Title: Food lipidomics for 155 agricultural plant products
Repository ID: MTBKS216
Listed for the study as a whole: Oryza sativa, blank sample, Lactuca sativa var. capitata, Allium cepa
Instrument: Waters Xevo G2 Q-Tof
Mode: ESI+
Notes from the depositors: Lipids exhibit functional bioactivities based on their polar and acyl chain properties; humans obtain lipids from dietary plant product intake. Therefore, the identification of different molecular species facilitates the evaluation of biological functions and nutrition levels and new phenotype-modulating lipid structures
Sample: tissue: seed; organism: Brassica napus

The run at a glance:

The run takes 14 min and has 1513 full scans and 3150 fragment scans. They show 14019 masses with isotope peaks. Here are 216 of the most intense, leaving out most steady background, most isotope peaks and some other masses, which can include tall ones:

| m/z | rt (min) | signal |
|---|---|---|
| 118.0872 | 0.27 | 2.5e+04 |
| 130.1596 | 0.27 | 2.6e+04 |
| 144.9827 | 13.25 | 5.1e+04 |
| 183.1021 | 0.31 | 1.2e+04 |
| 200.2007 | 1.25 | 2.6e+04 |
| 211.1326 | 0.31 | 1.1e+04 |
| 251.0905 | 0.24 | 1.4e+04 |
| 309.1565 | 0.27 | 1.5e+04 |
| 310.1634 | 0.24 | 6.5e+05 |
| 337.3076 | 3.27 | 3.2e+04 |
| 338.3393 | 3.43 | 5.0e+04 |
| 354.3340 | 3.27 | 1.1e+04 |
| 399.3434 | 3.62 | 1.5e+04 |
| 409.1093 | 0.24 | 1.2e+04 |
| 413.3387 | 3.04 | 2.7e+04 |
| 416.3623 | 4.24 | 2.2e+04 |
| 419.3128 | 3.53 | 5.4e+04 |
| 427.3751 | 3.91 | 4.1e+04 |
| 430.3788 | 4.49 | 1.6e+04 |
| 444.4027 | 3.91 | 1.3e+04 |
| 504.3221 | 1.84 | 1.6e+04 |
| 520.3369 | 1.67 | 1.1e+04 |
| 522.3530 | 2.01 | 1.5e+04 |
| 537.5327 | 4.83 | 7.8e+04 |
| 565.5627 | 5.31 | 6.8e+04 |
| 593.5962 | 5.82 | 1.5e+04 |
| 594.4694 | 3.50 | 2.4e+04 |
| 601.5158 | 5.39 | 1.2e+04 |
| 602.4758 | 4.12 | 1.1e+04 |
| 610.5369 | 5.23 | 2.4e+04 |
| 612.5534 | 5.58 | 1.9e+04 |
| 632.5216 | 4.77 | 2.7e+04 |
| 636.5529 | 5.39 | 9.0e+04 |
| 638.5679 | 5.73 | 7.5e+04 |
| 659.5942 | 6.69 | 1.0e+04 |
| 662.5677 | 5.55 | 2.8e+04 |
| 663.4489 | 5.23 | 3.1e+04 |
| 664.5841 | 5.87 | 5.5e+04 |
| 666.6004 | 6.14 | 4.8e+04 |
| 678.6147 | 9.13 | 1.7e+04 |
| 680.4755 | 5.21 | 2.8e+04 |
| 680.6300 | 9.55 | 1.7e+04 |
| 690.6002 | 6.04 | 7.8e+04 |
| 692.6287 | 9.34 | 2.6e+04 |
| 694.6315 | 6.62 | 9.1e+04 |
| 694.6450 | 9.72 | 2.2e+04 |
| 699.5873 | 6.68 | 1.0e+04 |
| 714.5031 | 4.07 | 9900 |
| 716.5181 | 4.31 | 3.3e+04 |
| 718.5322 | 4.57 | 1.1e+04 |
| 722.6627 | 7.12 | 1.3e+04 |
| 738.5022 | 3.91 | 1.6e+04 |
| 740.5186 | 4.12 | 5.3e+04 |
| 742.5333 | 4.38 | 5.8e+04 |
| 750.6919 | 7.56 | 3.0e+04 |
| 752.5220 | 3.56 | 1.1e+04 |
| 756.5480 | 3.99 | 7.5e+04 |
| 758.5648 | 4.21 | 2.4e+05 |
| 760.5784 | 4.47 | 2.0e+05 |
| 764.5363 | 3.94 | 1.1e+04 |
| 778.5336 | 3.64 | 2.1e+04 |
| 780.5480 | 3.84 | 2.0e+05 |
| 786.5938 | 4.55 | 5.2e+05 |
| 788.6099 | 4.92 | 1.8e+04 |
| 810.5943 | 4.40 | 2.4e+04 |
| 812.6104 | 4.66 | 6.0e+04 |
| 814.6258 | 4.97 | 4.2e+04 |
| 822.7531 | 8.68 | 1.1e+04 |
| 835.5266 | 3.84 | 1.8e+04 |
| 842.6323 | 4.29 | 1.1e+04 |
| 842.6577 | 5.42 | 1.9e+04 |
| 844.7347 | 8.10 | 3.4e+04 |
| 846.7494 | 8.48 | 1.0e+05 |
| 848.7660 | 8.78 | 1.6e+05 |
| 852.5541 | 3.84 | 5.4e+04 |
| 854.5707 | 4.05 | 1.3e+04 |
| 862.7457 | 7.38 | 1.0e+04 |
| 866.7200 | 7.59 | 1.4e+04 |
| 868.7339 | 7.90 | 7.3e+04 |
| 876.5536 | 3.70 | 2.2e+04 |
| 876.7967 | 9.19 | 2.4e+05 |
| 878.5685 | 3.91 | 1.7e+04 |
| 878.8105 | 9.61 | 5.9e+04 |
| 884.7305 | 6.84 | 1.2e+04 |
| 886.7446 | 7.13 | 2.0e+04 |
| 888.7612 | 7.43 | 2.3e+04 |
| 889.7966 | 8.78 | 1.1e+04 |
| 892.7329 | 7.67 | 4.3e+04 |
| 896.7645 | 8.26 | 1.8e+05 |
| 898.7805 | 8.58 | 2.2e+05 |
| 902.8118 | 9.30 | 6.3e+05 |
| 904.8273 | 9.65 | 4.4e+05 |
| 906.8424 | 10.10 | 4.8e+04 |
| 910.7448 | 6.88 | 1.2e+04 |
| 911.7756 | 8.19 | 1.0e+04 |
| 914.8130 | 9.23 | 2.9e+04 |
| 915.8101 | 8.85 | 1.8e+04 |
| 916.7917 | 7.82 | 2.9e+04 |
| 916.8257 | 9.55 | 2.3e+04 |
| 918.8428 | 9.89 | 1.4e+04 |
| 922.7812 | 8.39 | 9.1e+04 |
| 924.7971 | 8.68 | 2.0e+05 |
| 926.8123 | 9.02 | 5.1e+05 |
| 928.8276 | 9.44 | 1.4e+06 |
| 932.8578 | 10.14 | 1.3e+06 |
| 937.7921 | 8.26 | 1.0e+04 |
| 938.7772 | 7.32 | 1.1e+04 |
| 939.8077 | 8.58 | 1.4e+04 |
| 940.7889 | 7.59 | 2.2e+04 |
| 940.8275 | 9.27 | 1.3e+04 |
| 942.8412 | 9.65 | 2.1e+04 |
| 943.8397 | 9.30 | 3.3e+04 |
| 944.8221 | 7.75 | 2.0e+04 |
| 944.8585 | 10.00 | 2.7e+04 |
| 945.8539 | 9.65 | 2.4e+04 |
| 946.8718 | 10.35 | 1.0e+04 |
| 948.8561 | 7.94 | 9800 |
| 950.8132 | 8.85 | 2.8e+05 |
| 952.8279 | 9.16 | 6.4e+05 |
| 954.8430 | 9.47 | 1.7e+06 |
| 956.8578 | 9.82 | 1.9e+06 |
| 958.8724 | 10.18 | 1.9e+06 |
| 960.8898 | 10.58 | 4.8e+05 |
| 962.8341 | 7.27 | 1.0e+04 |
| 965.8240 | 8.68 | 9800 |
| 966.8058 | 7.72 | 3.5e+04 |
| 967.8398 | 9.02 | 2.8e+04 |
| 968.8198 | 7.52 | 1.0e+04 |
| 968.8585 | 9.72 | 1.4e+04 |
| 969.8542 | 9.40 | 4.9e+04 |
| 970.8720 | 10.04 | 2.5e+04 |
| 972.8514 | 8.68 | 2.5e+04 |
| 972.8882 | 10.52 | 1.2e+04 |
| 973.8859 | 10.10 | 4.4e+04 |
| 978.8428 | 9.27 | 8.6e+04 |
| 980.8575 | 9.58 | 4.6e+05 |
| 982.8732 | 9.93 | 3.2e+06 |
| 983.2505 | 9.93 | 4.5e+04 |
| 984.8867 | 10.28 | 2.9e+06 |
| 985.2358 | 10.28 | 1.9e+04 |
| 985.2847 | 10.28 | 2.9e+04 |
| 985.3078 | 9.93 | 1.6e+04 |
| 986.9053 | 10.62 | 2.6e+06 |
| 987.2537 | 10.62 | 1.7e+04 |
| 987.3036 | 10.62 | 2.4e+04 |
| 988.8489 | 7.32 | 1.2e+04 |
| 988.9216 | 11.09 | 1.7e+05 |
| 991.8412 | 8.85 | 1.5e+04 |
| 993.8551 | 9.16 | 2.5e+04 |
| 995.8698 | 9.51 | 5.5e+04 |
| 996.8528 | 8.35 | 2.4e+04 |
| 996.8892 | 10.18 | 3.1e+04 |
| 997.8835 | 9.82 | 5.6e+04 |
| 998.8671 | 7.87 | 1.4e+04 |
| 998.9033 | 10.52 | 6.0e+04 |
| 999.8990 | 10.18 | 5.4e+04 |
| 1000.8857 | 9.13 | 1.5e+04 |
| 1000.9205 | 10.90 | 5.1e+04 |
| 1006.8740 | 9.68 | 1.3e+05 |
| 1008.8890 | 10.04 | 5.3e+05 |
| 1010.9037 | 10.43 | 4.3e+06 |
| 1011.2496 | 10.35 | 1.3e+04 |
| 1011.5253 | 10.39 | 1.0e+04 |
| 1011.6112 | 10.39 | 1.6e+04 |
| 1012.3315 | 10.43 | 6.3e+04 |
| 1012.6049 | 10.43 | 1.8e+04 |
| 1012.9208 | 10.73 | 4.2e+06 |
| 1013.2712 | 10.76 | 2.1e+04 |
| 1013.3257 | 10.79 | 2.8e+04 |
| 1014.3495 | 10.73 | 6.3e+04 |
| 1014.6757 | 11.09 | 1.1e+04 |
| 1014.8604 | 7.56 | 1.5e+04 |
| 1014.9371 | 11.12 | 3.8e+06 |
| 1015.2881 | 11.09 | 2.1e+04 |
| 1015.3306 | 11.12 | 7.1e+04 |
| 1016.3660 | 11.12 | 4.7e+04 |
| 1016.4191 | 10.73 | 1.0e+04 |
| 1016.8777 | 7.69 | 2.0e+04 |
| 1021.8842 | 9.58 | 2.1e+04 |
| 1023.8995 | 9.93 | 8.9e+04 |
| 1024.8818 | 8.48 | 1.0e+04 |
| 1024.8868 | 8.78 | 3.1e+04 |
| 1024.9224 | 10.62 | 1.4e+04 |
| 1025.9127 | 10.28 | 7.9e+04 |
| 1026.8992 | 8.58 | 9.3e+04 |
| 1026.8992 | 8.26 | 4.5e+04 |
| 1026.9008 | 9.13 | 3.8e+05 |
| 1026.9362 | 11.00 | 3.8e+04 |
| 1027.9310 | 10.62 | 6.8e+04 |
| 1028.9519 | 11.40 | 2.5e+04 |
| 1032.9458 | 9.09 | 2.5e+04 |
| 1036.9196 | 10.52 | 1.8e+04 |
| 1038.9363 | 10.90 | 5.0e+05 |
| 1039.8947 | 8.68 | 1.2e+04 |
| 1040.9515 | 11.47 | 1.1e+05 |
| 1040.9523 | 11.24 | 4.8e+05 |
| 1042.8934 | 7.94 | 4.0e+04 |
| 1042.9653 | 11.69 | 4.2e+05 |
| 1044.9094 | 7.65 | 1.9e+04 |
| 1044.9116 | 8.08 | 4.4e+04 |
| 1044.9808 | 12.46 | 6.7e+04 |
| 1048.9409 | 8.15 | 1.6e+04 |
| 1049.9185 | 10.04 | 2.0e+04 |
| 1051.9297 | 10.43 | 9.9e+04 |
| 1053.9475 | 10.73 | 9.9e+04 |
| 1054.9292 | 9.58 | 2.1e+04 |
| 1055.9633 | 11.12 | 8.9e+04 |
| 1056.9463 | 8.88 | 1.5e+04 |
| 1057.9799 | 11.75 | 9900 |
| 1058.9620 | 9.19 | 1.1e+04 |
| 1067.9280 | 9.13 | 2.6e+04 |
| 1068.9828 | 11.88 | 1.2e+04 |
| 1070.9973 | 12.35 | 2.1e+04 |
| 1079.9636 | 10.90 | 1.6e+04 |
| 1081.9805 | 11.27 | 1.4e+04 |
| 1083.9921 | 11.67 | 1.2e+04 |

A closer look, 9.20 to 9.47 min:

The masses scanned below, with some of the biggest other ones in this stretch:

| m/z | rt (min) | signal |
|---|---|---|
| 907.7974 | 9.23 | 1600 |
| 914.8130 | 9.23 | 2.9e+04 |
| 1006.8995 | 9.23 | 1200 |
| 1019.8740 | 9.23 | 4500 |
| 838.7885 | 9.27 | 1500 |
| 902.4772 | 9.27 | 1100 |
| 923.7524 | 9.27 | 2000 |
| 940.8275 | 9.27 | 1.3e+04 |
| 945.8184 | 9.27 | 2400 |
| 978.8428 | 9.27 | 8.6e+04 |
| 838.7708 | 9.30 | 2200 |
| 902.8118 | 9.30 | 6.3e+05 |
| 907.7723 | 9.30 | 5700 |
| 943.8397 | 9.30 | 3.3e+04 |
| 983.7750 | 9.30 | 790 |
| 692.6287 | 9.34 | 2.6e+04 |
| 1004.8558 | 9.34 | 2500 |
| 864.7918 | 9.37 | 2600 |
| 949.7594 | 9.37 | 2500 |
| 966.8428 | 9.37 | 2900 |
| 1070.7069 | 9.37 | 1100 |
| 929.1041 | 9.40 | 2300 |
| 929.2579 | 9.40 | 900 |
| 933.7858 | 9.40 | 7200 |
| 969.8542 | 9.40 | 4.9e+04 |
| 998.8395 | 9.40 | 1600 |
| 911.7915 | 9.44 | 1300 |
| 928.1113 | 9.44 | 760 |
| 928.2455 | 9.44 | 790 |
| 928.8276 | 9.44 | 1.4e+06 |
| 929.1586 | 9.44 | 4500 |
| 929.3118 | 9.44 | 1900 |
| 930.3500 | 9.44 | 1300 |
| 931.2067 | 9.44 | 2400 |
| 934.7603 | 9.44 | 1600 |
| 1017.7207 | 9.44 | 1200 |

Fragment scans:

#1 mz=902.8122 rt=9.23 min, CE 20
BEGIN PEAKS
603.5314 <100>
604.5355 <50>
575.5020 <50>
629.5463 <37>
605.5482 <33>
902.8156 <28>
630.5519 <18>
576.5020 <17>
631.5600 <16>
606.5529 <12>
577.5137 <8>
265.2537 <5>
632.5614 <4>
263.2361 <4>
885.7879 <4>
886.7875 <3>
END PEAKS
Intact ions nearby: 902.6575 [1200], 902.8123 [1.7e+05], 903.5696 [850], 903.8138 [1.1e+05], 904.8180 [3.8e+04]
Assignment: triacylglycerol; TG 54:3; C57H104O6; [M+NH4]+. Only the total of carbons and double bonds is known.
Peaks:
  902.8156 = C57H108NO6+ precursor
  605.5482 = C39H73O4+
  575.5020 = C37H67O4+
  265.2537 = C18H33O+

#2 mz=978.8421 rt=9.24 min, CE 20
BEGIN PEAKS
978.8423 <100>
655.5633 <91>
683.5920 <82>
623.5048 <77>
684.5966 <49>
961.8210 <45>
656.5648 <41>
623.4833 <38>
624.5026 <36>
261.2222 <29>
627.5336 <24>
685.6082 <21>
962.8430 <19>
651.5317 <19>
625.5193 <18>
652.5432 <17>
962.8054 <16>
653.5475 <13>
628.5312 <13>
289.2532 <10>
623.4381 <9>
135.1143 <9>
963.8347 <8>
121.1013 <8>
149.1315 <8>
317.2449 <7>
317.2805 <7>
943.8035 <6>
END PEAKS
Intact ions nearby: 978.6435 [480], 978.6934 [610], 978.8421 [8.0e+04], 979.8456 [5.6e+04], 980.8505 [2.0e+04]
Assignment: Formula only (level 4): ion C63H112NO6+; adduct uncertain.
Peaks:
  978.8423 = C63H112NO6+ precursor
  961.8210 = C63H109O6+ (loss of NH3)
  655.5633 = C43H75O4+
  653.5475 = C43H73O4+
  652.5432 = C43H72O4+•
  651.5317 = C43H71O4+
  628.5312 = C40H70NO4+
  627.5336 = C41H71O4+
  625.5193 = C41H69O4+
  623.5048 = C41H67O4+
  289.2532 = C20H33O+
  261.2222 = C18H29O+
  149.1315 = C11H17+
  121.1013 = C9H13+

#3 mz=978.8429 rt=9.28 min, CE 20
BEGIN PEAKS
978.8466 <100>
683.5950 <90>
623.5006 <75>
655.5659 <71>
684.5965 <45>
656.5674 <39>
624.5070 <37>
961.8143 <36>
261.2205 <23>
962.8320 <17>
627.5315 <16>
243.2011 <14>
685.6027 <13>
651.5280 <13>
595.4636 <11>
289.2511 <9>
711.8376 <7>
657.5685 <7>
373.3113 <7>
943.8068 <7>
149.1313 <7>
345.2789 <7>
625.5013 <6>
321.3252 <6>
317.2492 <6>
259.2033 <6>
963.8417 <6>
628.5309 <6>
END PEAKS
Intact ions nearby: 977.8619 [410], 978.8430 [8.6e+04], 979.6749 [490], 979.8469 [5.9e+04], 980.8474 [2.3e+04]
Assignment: The ion is C63H112NO6+. Likely class: Glycerolipids.
Peaks:
  978.8466 = C63H112NO6+ precursor
  962.8320 = C63H110O6+•
  943.8068 = C63H107O5+ (loss of H2O + NH3)
  683.5950 = C45H79O4+
  655.5659 = C43H75O4+
  628.5309 = C40H70NO4+
  627.5315 = C41H71O4+
  623.5006 = C41H67O4+
  373.3113 = C25H41O2+
  345.2789 = C23H37O2+
  317.2492 = C21H33O2+
  289.2511 = C20H33O+
  261.2205 = C18H29O+

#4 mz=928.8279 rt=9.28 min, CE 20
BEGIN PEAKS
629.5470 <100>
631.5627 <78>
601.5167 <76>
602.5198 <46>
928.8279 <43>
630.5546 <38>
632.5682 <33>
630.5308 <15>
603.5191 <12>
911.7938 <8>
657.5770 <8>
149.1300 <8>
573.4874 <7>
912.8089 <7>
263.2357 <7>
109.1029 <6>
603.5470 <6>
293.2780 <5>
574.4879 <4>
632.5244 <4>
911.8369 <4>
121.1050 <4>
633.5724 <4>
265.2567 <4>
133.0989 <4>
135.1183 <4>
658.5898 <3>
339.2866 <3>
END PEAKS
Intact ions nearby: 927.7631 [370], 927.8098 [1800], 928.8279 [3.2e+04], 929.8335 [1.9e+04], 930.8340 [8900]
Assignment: triacylglycerol; TG 56:4; C59H106O6; [M+NH4]+.
Peaks:
  928.8279 = C59H110NO6+ precursor
  632.5244 = C39H70NO5+
  631.5627 = C41H75O4+
  601.5167 = C39H69O4+
  573.4874 = C37H65O4+
  263.2357 = C18H31O+

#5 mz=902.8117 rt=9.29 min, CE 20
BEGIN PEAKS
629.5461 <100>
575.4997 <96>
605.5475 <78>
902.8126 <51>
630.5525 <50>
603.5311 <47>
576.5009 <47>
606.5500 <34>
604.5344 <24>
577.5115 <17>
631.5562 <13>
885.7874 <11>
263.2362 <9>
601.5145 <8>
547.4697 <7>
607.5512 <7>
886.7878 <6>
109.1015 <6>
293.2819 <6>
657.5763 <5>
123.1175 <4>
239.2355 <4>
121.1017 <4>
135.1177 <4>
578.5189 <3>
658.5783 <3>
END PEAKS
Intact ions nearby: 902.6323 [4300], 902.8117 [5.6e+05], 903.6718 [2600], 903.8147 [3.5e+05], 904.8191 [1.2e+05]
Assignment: The ion is C57H108NO6+. This scan alone may not settle the call.

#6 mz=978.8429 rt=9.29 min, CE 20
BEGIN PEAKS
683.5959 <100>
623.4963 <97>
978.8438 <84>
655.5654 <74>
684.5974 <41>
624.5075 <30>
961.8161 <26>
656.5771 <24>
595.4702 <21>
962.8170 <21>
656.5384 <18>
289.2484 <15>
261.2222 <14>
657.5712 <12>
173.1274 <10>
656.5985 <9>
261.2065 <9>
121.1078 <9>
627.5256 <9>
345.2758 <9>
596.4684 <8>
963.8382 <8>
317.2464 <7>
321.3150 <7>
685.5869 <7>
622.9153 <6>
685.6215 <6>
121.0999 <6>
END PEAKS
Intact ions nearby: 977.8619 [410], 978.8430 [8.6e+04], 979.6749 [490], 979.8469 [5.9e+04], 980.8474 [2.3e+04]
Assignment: The ion is C63H112NO6+. Likely class: Glycerolipids.
Peaks:
  978.8438 = C63H112NO6+ precursor
  962.8170 = C62H108NO6+ (loss of CH4)
  683.5959 = C45H79O4+
  657.5712 = C42H75NO4+•
  656.5985 = C43H78NO3+
  656.5771 = C43H76O4+•
  656.5384 = C42H72O5+•
  655.5654 = C43H75O4+
  596.4684 = C38H62NO4+
  595.4702 = C39H63O4+
  321.3150 = C22H41O+
  317.2464 = C21H33O2+
  261.2222 = C18H29O+
  261.2065 = C14H29O4+

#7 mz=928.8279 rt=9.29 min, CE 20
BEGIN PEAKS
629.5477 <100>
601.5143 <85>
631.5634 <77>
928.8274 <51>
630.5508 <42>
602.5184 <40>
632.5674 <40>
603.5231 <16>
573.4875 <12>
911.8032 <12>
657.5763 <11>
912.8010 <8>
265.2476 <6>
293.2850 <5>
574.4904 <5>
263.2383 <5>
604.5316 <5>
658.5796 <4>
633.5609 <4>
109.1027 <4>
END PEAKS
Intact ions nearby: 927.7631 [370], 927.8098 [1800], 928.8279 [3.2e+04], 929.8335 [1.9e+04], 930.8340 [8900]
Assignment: Level 3: TG 56:4 | C59H106O6 | [M+NH4]+.
Peaks:
  928.8274 = C59H110NO6+ precursor
  912.8010 = C58H106NO6+ (loss of CH4)
  911.8032 = C59H107O6+ (loss of NH3)
  631.5634 = C41H75O4+
  629.5477 = C41H73O4+
  604.5316 = C38H70NO4+
  573.4875 = C37H65O4+
  293.2850 = C20H37O+
  263.2383 = C18H31O+

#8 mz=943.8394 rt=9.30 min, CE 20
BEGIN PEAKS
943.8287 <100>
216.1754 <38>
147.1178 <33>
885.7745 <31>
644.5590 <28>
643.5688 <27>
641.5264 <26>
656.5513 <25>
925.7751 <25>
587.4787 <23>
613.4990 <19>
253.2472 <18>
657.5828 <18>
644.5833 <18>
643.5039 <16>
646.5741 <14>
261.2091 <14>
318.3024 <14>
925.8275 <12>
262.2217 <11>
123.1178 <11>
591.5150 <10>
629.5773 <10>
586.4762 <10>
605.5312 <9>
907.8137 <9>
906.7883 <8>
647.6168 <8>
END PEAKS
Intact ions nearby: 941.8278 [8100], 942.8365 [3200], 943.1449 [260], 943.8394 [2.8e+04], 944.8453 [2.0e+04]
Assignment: The ion is C59H111N2O6+. This ion alone may not settle the call.
Peaks:
  885.7745 = C56H103NO6+•
  657.5828 = C43H77O4+
  656.5513 = C41H72N2O4+•
  646.5741 = C41H76NO4+
  644.5833 = C38H78NO6+
  644.5590 = C41H74NO4+
  643.5688 = C42H75O4+
  629.5773 = C41H75NO3+•
  587.4787 = C36H63N2O4+
  318.3024 = C21H38N2+•
  261.2091 = C17H27NO+•
  216.1754 = C15H22N+
  147.1178 = C11H15+
  123.1178 = C9H15+

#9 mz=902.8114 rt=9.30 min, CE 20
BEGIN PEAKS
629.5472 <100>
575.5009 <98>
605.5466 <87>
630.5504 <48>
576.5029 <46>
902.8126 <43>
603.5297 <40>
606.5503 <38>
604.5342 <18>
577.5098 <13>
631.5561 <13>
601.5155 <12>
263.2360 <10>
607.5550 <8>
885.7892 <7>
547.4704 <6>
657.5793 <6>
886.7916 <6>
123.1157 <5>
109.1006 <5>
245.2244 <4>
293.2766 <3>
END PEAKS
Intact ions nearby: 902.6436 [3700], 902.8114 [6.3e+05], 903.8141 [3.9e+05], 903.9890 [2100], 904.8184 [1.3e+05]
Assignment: Level 3: TG 54:3 | C57H104O6 | [M+NH4]+.
Peaks:
  902.8126 = C57H108NO6+ precursor
  885.7892 = C57H105O6+ (loss of NH3)
  657.5793 = C43H77O4+
  629.5472 = C41H73O4+
  575.5009 = C37H67O4+
  547.4704 = C35H63O4+
  263.2360 = C18H31O+
  109.1006 = C8H13+

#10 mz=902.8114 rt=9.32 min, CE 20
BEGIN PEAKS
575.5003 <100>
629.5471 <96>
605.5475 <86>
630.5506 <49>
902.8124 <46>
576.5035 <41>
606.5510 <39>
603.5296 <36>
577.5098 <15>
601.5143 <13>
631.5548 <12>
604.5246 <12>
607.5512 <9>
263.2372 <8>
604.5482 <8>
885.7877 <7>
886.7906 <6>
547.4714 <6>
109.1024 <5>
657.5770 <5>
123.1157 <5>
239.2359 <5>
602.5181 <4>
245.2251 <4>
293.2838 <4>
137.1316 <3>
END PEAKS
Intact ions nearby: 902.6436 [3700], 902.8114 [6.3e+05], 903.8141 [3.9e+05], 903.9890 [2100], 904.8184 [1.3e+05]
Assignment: triacylglycerol; TG 54:3; C57H104O6; [M+NH4]+. Sum composition; the individual chains are not resolved.
Peaks:
  902.8124 = C57H108NO6+ precursor
  885.7877 = C57H105O6+ (loss of NH3)
  605.5475 = C39H73O4+
  604.5482 = C35H74NO6+
  547.4714 = C35H63O4+
  293.2838 = C20H37O+
  263.2372 = C18H31O+
  245.2251 = C18H29+
  239.2359 = C16H31O+

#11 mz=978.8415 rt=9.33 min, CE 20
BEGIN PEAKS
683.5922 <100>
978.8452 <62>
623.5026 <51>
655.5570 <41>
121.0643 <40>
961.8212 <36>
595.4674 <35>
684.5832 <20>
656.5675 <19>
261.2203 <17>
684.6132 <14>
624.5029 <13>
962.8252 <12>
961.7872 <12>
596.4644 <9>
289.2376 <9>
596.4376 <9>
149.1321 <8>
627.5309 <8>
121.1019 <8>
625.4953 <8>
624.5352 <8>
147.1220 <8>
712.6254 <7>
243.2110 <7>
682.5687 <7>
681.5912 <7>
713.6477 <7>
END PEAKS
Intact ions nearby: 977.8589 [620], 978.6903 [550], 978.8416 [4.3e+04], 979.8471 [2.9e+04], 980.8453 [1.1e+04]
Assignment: Level 3: TG 60:7 | C63H108O6 | [M+NH4]+. Sum composition; the individual chains are not resolved.
Peaks:
  978.8452 = C63H112NO6+ precursor
  961.8212 = C63H109O6+ (loss of NH3)
  712.6254 = C46H82NO4+
  684.6132 = C41H82NO6+
  624.5352 = C41H70NO3+
  623.5026 = C41H67O4+
  596.4644 = C38H62NO4+
  289.2376 = C16H33O4+
  261.2203 = C18H29O+
  243.2110 = C18H27+
  149.1321 = C11H17+
  121.1019 = C9H13+
  121.0643 = C8H9O+

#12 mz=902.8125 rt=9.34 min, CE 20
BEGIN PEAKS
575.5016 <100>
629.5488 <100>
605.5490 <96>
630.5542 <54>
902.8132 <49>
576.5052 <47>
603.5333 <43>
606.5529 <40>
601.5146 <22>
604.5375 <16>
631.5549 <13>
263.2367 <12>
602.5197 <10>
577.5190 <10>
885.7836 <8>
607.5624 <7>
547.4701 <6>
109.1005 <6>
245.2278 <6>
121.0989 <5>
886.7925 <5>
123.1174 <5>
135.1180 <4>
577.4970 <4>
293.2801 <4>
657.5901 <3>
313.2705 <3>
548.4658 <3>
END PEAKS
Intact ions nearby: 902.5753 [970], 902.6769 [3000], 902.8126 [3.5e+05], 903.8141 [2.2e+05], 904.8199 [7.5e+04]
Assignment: [M+NH4]+ of TG 54:3, C57H104O6 (rule-based lipid annotation). Only the total of carbons and double bonds is known.
Peaks:
  902.8132 = C57H108NO6+ precursor
  629.5488 = C41H73O4+
  605.5490 = C39H73O4+
  603.5333 = C39H71O4+
  577.5190 = C37H69O4+
  575.5016 = C37H67O4+
  547.4701 = C35H63O4+
  263.2367 = C18H31O+
  123.1174 = C9H15+
  109.1005 = C8H13+

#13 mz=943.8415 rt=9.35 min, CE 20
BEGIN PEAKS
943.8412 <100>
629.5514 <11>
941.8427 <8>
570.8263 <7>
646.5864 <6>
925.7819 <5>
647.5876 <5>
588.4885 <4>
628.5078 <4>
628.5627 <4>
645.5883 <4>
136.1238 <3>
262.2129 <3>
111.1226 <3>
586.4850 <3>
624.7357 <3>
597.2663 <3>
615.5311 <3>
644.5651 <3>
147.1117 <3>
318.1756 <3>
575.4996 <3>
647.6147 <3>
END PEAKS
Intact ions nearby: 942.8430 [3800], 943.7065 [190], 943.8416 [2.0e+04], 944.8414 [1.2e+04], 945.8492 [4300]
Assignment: The ion is C59H111N2O6+. This ion alone may not settle the call.
Peaks:
  943.8412 = C59H111N2O6+ precursor
  647.5876 = C41H77NO4+•
  629.5514 = C41H73O4+
  628.5078 = C40H68O5+•
  615.5311 = C35H71N2O6+
  588.4885 = C36H64N2O4+•
  586.4850 = C37H64NO4+
  575.4996 = C32H67N2O6+

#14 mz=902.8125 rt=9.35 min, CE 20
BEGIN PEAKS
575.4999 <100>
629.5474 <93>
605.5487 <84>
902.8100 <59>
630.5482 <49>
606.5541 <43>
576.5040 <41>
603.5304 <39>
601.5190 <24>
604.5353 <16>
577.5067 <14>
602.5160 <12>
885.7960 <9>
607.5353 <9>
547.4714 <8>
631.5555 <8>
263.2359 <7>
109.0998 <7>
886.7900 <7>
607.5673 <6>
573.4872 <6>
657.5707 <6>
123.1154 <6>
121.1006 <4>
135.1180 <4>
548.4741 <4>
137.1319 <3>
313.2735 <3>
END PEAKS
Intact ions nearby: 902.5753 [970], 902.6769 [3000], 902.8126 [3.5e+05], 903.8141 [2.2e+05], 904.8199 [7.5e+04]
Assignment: The ion is best explained as C57H108NO6+.
Peaks:
  902.8100 = C57H108NO6+ precursor
  886.7900 = C56H104NO6+ (loss of CH4)
  630.5482 = C40H72NO4+
  629.5474 = C41H73O4+
  607.5673 = C39H75O4+
  605.5487 = C39H73O4+
  602.5160 = C38H68NO4+
  601.5190 = C39H69O4+
  573.4872 = C37H65O4+
  547.4714 = C35H63O4+
  263.2359 = C18H31O+
  121.1006 = C9H13+

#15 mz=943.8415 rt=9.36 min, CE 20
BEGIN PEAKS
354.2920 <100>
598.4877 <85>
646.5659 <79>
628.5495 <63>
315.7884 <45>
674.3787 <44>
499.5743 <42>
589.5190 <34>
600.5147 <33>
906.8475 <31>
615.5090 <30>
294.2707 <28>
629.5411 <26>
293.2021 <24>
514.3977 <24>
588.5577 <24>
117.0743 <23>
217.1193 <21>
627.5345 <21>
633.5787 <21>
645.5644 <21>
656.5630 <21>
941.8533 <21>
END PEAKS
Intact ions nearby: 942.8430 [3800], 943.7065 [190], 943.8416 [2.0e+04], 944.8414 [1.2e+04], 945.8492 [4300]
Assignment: The ion is C59H111N2O6+. This ion alone may not settle the call.
Peaks:
  656.5630 = C42H74NO4+
  646.5659 = C40H74N2O4+•
  629.5411 = C40H71NO4+•
  628.5495 = C37H74NO6+
  627.5345 = C41H71O4+
  615.5090 = C38H67N2O4+
  589.5190 = C38H69O4+
  588.5577 = C35H74NO5+
  354.2920 = C25H38O+•
  293.2021 = C20H25N2+
  217.1193 = C9H17N2O4+

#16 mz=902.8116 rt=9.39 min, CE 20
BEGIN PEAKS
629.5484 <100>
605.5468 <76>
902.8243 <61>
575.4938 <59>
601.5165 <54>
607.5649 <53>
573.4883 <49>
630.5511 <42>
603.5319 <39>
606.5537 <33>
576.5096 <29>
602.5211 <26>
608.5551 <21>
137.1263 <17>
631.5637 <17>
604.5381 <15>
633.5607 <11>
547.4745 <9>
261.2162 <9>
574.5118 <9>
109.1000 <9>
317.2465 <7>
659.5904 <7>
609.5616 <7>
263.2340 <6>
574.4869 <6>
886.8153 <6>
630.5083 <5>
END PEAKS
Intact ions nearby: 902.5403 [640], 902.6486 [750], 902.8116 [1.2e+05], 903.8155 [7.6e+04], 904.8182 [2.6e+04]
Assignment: The ion is C57H108NO6+. Likely class: Glycerolipids.
Peaks:
  902.8243 = C57H108NO6+ precursor
  631.5637 = C41H75O4+
  629.5484 = C41H73O4+
  607.5649 = C39H75O4+
  603.5319 = C39H71O4+
  601.5165 = C39H69O4+
  576.5096 = C37H68O4+•
  575.4938 = C36H65NO4+•
  573.4883 = C37H65O4+
  547.4745 = C35H63O4+
  317.2465 = C21H33O2+

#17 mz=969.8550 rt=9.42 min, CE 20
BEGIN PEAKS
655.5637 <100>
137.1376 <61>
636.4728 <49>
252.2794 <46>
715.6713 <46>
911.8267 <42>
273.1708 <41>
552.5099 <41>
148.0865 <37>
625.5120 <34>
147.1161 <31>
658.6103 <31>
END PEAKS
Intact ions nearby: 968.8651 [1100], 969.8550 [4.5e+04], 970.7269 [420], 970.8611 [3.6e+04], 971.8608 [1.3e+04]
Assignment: The ion is C61H113N2O6+. This ion alone may not settle the call.
Peaks:
  911.8267 = C59H109NO5+•
  715.6713 = C46H87N2O3+
  625.5120 = C36H69N2O6+
  273.1708 = C14H25O5+
  147.1161 = C11H15+

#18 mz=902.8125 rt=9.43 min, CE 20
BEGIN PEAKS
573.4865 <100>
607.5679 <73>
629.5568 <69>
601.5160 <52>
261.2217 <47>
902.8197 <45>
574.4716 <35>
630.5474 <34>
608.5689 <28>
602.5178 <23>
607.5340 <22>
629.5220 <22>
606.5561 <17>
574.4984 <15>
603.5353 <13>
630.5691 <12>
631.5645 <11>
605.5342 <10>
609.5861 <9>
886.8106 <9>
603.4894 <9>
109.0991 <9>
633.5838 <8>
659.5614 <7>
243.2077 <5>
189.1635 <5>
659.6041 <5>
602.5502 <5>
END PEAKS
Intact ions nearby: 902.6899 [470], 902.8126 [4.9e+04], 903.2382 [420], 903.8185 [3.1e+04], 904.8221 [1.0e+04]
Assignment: The ion is C57H108NO6+. Likely class: Glycerolipids.
Peaks:
  902.8197 = C57H108NO6+ precursor
  659.5614 = C42H75O5+
  633.5838 = C41H77O4+
  631.5645 = C41H75O4+
  630.5691 = C37H76NO6+
  630.5474 = C40H72NO4+
  607.5679 = C39H75O4+
  603.5353 = C39H71O4+
  602.5502 = C39H72NO3+
  601.5160 = C39H69O4+
  574.4984 = C37H66O4+•
  573.4865 = C37H65O4+
  261.2217 = C18H29O+
  189.1635 = C14H21+

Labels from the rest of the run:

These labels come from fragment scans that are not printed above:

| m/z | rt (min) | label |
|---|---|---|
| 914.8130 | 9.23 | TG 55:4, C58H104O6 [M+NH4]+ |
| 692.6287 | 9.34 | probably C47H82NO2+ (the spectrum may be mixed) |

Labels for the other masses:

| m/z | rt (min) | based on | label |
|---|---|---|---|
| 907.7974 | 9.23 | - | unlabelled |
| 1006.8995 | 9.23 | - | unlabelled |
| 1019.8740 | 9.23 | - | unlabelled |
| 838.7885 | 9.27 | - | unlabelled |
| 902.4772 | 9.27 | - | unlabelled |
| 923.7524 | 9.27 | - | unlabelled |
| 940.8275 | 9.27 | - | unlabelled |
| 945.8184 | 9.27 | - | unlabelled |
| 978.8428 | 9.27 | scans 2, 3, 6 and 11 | TG 60:7, C63H108O6 [M+NH4]+ |
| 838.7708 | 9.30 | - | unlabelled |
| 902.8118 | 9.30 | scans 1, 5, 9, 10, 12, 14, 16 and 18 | TG 54:3, C57H104O6 [M+NH4]+ |
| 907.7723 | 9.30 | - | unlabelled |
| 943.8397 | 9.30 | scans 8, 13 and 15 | probably C59H111N2O6+ |
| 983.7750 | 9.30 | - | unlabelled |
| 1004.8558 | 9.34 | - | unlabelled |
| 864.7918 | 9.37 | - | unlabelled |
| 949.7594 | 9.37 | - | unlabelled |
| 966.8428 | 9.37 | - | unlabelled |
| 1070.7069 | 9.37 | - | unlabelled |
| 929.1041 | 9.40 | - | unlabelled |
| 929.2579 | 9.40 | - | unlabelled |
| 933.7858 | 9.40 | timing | probably [M+Na]+ of the molecule that gives 928.8276 (TG 56:4) |
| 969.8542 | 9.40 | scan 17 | probably C61H113N2O6+ |
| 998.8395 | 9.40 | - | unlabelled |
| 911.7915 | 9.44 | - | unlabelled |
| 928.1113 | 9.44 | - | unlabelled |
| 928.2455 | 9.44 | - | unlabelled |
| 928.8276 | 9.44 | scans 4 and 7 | TG 56:4, C59H106O6 [M+NH4]+ |
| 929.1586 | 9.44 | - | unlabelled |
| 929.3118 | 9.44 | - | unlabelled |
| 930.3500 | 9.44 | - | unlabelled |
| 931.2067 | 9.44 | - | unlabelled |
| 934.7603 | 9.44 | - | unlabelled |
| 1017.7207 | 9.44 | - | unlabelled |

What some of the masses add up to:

- At 9.44 min, 2 masses probably come from one molecule, TG 56:4 (C59H106O6): 928.8276 [M+NH4]+ and 933.7858 [M+Na]+.